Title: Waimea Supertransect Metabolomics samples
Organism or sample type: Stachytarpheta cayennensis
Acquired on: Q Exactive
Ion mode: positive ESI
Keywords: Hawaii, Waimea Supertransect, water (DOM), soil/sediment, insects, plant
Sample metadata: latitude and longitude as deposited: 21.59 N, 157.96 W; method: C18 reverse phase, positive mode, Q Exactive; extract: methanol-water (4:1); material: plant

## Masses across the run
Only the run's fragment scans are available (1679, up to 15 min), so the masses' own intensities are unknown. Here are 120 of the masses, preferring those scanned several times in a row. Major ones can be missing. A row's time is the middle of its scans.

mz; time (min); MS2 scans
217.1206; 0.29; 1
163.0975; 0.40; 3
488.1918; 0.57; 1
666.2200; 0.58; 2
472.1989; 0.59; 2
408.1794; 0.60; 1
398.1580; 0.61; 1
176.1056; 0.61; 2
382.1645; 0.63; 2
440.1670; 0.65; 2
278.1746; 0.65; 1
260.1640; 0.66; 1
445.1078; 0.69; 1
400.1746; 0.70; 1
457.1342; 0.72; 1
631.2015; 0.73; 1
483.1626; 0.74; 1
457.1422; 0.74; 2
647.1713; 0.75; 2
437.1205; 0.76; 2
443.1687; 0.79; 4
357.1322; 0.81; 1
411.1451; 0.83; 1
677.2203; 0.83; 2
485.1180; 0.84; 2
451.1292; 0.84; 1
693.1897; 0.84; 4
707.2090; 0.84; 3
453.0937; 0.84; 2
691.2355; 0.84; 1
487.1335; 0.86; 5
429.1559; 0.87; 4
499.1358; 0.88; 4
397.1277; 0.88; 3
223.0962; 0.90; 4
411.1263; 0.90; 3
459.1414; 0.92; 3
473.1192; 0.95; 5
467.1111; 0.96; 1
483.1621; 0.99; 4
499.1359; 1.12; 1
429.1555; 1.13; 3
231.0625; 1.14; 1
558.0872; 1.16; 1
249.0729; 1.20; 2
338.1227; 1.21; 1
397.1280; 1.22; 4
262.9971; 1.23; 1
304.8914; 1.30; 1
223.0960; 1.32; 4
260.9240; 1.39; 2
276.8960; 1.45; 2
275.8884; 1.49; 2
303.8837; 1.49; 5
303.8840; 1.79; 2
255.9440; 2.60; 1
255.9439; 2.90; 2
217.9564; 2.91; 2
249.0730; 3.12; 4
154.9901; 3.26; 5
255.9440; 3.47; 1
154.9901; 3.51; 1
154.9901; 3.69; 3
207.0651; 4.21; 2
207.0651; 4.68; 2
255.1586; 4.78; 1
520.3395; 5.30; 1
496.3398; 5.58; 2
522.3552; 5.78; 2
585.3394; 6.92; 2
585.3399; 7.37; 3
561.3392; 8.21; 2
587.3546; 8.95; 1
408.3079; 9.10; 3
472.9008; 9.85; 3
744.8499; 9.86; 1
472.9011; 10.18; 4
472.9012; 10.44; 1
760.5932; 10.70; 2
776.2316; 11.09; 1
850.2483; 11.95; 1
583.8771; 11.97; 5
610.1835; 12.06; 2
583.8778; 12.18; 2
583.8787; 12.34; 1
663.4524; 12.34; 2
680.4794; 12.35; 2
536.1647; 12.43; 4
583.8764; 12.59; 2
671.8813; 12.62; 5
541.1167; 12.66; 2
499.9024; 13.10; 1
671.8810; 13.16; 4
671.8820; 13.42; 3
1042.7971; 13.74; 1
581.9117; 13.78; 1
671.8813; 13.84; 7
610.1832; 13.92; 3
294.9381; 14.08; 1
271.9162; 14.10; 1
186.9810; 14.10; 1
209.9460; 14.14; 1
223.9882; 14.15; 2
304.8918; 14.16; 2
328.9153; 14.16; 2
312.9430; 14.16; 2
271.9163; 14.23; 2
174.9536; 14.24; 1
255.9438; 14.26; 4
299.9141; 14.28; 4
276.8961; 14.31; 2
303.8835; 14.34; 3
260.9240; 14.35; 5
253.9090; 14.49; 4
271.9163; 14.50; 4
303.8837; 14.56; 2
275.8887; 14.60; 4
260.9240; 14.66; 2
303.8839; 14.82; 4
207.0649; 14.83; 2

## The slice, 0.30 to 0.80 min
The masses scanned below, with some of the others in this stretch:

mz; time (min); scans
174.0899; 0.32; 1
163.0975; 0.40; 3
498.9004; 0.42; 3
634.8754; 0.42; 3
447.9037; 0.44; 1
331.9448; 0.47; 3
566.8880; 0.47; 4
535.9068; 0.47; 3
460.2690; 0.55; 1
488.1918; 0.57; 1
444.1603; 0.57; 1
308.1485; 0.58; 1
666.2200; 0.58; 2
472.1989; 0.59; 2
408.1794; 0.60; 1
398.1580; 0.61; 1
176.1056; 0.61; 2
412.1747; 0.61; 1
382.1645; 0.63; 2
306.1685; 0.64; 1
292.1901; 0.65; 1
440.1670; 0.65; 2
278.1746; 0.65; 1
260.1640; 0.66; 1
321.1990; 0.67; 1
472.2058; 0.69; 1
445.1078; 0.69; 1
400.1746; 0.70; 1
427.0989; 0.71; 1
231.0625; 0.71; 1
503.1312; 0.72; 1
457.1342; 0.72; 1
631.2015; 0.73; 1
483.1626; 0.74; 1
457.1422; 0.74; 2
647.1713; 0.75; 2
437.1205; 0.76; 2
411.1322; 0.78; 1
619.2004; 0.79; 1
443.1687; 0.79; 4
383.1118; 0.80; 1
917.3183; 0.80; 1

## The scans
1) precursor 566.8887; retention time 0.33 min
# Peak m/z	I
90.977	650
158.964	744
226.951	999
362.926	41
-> Reads as salt cluster ion.

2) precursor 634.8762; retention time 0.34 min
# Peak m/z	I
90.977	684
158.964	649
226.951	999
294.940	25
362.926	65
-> Reads as salt cluster ion.

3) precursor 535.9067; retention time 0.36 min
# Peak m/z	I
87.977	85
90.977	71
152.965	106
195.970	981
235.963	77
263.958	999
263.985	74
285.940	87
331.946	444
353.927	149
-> Reads as inorganic or metal-containing ion.

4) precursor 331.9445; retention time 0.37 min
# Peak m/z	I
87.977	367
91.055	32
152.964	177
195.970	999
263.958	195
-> Reads as inorganic or metal-containing ion.

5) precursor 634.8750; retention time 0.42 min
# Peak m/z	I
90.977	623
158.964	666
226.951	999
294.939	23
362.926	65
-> Reads as salt cluster ion.

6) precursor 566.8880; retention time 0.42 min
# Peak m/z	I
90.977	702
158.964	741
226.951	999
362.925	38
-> Reads as salt cluster ion.

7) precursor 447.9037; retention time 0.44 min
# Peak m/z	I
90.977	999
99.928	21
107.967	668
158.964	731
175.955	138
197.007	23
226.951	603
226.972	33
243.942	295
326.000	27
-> Reads as inorganic or metal-containing ion.

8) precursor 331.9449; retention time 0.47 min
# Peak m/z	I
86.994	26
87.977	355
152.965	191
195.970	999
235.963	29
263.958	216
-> Reads as inorganic or metal-containing ion.

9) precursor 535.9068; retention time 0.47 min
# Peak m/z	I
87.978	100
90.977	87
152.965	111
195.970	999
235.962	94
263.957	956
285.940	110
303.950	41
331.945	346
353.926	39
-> Reads as inorganic or metal-containing ion.

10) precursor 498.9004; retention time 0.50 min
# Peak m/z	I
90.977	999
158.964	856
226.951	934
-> Reads as salt cluster ion.

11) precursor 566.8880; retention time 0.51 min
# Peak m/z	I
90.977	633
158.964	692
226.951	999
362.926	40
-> Reads as salt cluster ion.

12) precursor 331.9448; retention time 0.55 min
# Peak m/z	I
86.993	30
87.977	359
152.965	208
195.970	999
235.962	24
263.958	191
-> Reads as inorganic or metal-containing ion.

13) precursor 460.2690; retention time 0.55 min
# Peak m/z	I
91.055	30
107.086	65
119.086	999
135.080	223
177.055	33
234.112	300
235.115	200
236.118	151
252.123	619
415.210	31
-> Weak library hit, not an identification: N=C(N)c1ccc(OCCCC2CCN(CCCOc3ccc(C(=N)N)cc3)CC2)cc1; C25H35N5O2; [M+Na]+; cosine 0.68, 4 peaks.

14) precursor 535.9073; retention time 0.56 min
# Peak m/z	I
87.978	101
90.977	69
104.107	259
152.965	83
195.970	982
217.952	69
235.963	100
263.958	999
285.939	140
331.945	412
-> Reads as inorganic or metal-containing ion.

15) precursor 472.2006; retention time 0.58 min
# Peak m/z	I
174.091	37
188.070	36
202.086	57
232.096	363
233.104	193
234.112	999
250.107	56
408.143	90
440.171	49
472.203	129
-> Unknown.

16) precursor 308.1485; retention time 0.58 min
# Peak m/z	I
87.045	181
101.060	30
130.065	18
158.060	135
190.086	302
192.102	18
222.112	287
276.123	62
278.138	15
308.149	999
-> Ion formula C16H22NO5+; adduct and structure open.
Peak assignments:
308.149 precursor
278.138 C15H20NO4+ (CH2O lost)
276.123 C15H18NO4+ (CH4O lost)
222.112 C12H16NO3+ (C4H6O2 lost)
192.102 C11H14NO2+ (C5H8O3 lost)
190.086 C11H12NO2+ (C5H10O3 lost)
158.060 C10H8NO+ (C6H14O4 lost)
130.065 C9H8N+ (C7H14O5 lost)
101.060 C5H9O2+
87.045 C4H7O2+

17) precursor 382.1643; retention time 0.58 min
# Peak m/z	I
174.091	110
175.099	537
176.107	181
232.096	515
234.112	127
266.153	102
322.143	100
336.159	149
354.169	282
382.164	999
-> Ion formula C22H24NO5+; adduct and structure open.
Peak assignments:
382.164 precursor
354.169 C21H24NO4+ (CO lost)
322.143 C20H20NO3+ (C2H4O2 lost)
234.112 C13H16NO3+ (C9H8O2 lost)
232.096 C13H14NO3+ (C9H10O2 lost)
176.107 C11H14NO+
175.099 C11H13NO+•
174.091 C11H12NO+

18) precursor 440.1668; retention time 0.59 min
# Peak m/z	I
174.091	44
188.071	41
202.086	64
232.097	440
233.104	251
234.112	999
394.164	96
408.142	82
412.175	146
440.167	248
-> Unassigned.

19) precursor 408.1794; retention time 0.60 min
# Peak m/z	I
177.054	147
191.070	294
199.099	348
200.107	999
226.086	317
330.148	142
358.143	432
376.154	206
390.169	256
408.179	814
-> Ion formula C24H26NO5+; adduct and structure open.
Peak assignments:
408.179 precursor
390.169 C24H24NO4+ (H2O lost)
376.154 C23H22NO4+ (CH4O lost)
358.143 C23H20NO3+
330.148 C22H20NO2+ (C2H6O3 lost)
226.086 C14H12NO2+ (C10H14O3 lost)
200.107 C13H14NO+
199.099 C13H13NO+•
191.070 C11H11O3+
177.054 C10H9O3+

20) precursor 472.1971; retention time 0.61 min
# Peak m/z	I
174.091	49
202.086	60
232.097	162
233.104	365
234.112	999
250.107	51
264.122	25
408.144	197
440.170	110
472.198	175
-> Ranked ion formulas (unconfirmed): C25H30NO8+ 0.56. Assuming C25H30NO8+: assigned ions: 440.170 C24H26NO7+, 408.144 C23H22NO6+, 250.107 C13H16NO4+, 234.112 C13H16NO3+, 232.097 C13H14NO3+, 202.086 C12H12NO2+, 174.091 C11H12NO+.

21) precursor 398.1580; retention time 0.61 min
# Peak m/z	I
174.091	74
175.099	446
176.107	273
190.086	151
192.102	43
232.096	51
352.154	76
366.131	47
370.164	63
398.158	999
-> Mass differences fit CO to 370.164, CH2O2 to 352.154.

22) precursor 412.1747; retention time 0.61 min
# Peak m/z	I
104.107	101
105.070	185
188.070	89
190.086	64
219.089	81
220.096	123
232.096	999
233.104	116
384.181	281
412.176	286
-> Tentative composition C23H26NO6+.
Peak assignments:
412.176 precursor
384.181 C22H26NO5+ (CO lost)
233.104 C13H15NO3+•
232.096 C13H14NO3+ (C10H12O3 lost)
220.096 C12H14NO3+ (C11H12O3 lost)
190.086 C11H12NO2+
188.070 C11H10NO2+
105.070 C8H9+
104.107 C5H14NO+

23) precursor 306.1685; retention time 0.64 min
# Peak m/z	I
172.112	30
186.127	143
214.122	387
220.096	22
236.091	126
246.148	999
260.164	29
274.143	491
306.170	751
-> Ranked ion formulas (unconfirmed): C17H24NO4+ 0.63. The first would be C17H23NO4 as [M+H]+. Assuming C17H24NO4+: assigned product ions: 274.143 C16H20NO3+, 246.148 C15H20NO2+, 214.122 C14H16NO+, 186.127 C13H16N+. Mass differences fit CH4O to 274.143, C2H4O2 to 246.148.

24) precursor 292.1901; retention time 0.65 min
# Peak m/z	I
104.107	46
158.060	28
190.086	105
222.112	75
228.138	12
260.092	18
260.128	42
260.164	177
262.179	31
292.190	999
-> Tentative composition C17H26NO3+.
Peak assignments:
292.190 precursor
222.112 C12H16NO3+ (C5H10 lost)
190.086 C11H12NO2+ (C6H14O lost)
158.060 C10H8NO+
104.107 C5H14NO+ (C12H12O2 lost)

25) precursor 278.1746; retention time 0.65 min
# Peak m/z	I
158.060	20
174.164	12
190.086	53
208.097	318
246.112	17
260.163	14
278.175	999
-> Ion formula C16H24NO3+; adduct and structure open.
Peak assignments:
278.175 precursor
208.097 C11H14NO3+ (C5H10 lost)
190.086 C11H12NO2+ (C5H12O lost)

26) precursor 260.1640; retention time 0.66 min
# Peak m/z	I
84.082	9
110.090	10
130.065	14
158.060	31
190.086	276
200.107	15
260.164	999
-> Ion C16H22NO2+, likely [M+H]+ of C16H21NO2; structure open.
Peak assignments:
260.164 precursor
200.107 C13H14NO+ (C3H8O lost)
190.086 C11H12NO2+ (C5H10 lost)
158.060 C10H8NO+ (C6H14O lost)
130.065 C9H8N+ (C7H14O2 lost)

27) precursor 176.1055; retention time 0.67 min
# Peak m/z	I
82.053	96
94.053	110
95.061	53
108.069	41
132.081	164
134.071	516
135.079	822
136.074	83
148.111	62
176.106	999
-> Unassigned.

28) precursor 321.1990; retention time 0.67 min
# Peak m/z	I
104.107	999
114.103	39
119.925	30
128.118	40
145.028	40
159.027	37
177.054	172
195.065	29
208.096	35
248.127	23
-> Ranked ion formulas (unconfirmed): C18H29N2OS+ 0.41.

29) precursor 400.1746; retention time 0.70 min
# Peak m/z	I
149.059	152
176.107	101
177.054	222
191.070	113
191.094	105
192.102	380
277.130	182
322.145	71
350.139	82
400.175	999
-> Tentative composition C22H26NO6+.
Peak assignments:
400.175 precursor
350.139 C21H20NO4+
322.145 C20H20NO3+ (C2H6O3 lost)
192.102 C11H14NO2+
191.094 C11H13NO2+•
191.070 C11H11O3+
177.054 C10H9O3+
176.107 C11H14NO+
149.059 C9H9O2+

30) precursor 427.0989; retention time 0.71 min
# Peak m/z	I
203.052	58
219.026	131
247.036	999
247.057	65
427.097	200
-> Ranked ion formulas (unconfirmed): C18H23N2O6S2+ 0.37. Mass differences fit C6H12O6 to 247.036.

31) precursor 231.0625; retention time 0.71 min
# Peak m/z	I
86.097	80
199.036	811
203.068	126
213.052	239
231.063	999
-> Tentative composition C11H12NaO4+.
Peak assignments:
231.063 precursor
213.052 C11H10NaO3+ (H2O lost)
203.068 C10H12NaO3+ (CO lost)
199.036 C10H8NaO3+ (CH4O lost)

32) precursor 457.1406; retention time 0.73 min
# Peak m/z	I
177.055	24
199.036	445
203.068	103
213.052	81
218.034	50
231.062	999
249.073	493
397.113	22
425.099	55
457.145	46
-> Ranked ion formulas (unconfirmed): C23H22FN2O7+ 0.25.

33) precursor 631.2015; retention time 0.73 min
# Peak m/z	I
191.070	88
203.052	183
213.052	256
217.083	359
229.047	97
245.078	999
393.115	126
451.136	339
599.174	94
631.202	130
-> Ion C29H36NaO14+, likely [M+Na]+ of C29H36O14; structure open.
Peak assignments:
631.202 precursor
599.174 C28H32NaO13+ (CH4O lost)
451.136 C23H24NaO8+ (C6H12O6 lost)
393.115 C17H22NaO9+
245.078 C12H14NaO4+
229.047 C11H10NaO4+
217.083 C11H14NaO3+
213.052 C11H10NaO3+
203.052 C6H12NaO6+
191.070 C11H11O3+

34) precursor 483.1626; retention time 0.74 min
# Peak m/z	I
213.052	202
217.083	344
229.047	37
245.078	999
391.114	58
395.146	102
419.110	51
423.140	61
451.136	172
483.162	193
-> Tentative composition C24H28NaO9+.
Possible structures for C24H28O9 [M+Na]+ (probability):
COC(=O)C=CC1=CC2C(=O)C(OC)(OC)C1C(C(=O)OC)C2c1ccc(OC)c(OC)c1, p=21%
something else, p=79%
Peak assignments:
483.162 precursor
451.136 C23H24NaO8+ (CH4O lost)
395.146 C21H24NaO6+ (C3H4O3 lost)
245.078 C12H14NaO4+
217.083 C11H14NaO3+
213.052 C11H10NaO3+

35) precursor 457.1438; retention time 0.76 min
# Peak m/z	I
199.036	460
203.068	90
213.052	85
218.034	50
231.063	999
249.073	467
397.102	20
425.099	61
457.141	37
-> Ion C22H26NaO9+, likely [M+Na]+ of C22H26O9; structure open.
Peak assignments:
249.073 C11H14NaO5+
231.063 C11H12NaO4+
213.052 C11H10NaO3+
203.068 C10H12NaO3+
199.036 C10H8NaO3+

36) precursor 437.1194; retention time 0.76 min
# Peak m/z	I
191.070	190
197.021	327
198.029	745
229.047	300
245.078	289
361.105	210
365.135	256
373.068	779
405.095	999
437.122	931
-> Ion C22H22NaO8+, likely [M+Na]+ of C22H22O8; structure open.
Peak assignments:
437.122 precursor
405.095 C21H18NaO7+ (CH4O lost)
365.135 C20H22NaO5+ (C2O3 lost)
361.105 C20H18NaO5+ (C2H4O3 lost)
245.078 C12H14NaO4+ (C10H8O4 lost)
229.047 C11H10NaO4+
198.029 C10H7NaO3+•
197.021 C10H6NaO3+
191.070 C11H11O3+

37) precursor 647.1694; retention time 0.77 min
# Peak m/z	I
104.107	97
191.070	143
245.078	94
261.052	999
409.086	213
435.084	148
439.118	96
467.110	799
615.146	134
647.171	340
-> Mass differences fit CH4O to 615.146.

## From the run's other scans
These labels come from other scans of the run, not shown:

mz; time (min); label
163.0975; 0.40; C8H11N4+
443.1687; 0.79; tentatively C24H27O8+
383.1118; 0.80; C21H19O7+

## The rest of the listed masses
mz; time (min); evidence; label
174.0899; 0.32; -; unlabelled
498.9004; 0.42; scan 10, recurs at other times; probably a salt cluster ion (perhaps background, or a peak's tail)
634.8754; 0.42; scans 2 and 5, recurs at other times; probably a salt cluster ion (perhaps background, or a peak's tail)
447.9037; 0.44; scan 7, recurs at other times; probably an inorganic or metal-containing ion (perhaps background, or a peak's tail)
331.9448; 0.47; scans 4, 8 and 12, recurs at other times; probably an inorganic or metal-containing ion (perhaps background, or a peak's tail)
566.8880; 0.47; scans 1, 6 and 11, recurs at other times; probably a salt cluster ion (perhaps background, or a peak's tail)
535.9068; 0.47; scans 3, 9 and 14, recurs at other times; probably an inorganic or metal-containing ion (perhaps background, or a peak's tail)
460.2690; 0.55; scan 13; unlabelled
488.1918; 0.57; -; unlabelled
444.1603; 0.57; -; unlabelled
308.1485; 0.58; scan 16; C16H22NO5+
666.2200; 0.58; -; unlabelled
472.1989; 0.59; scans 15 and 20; unlabelled
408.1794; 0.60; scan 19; C24H26NO5+
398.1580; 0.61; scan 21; unlabelled
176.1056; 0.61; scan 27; unlabelled
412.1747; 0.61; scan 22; tentatively C23H26NO6+
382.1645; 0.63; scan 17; C22H24NO5+
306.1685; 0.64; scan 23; unlabelled
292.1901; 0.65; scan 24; tentatively C17H26NO3+
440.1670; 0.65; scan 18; unlabelled
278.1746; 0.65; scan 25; C16H24NO3+
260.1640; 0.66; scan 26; probably C16H21NO2 [M+H]+
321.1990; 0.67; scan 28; unlabelled
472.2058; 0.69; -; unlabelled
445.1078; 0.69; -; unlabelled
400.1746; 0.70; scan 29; tentatively C22H26NO6+
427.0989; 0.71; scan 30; unlabelled
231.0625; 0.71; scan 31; tentatively C11H12NaO4+
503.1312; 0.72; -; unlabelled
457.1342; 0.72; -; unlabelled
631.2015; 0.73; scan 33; probably C29H36O14 [M+Na]+
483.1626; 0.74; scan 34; tentatively C24H28NaO9+
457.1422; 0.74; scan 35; probably C22H26O9 [M+Na]+
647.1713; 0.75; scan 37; unlabelled
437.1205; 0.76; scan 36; probably C22H22O8 [M+Na]+
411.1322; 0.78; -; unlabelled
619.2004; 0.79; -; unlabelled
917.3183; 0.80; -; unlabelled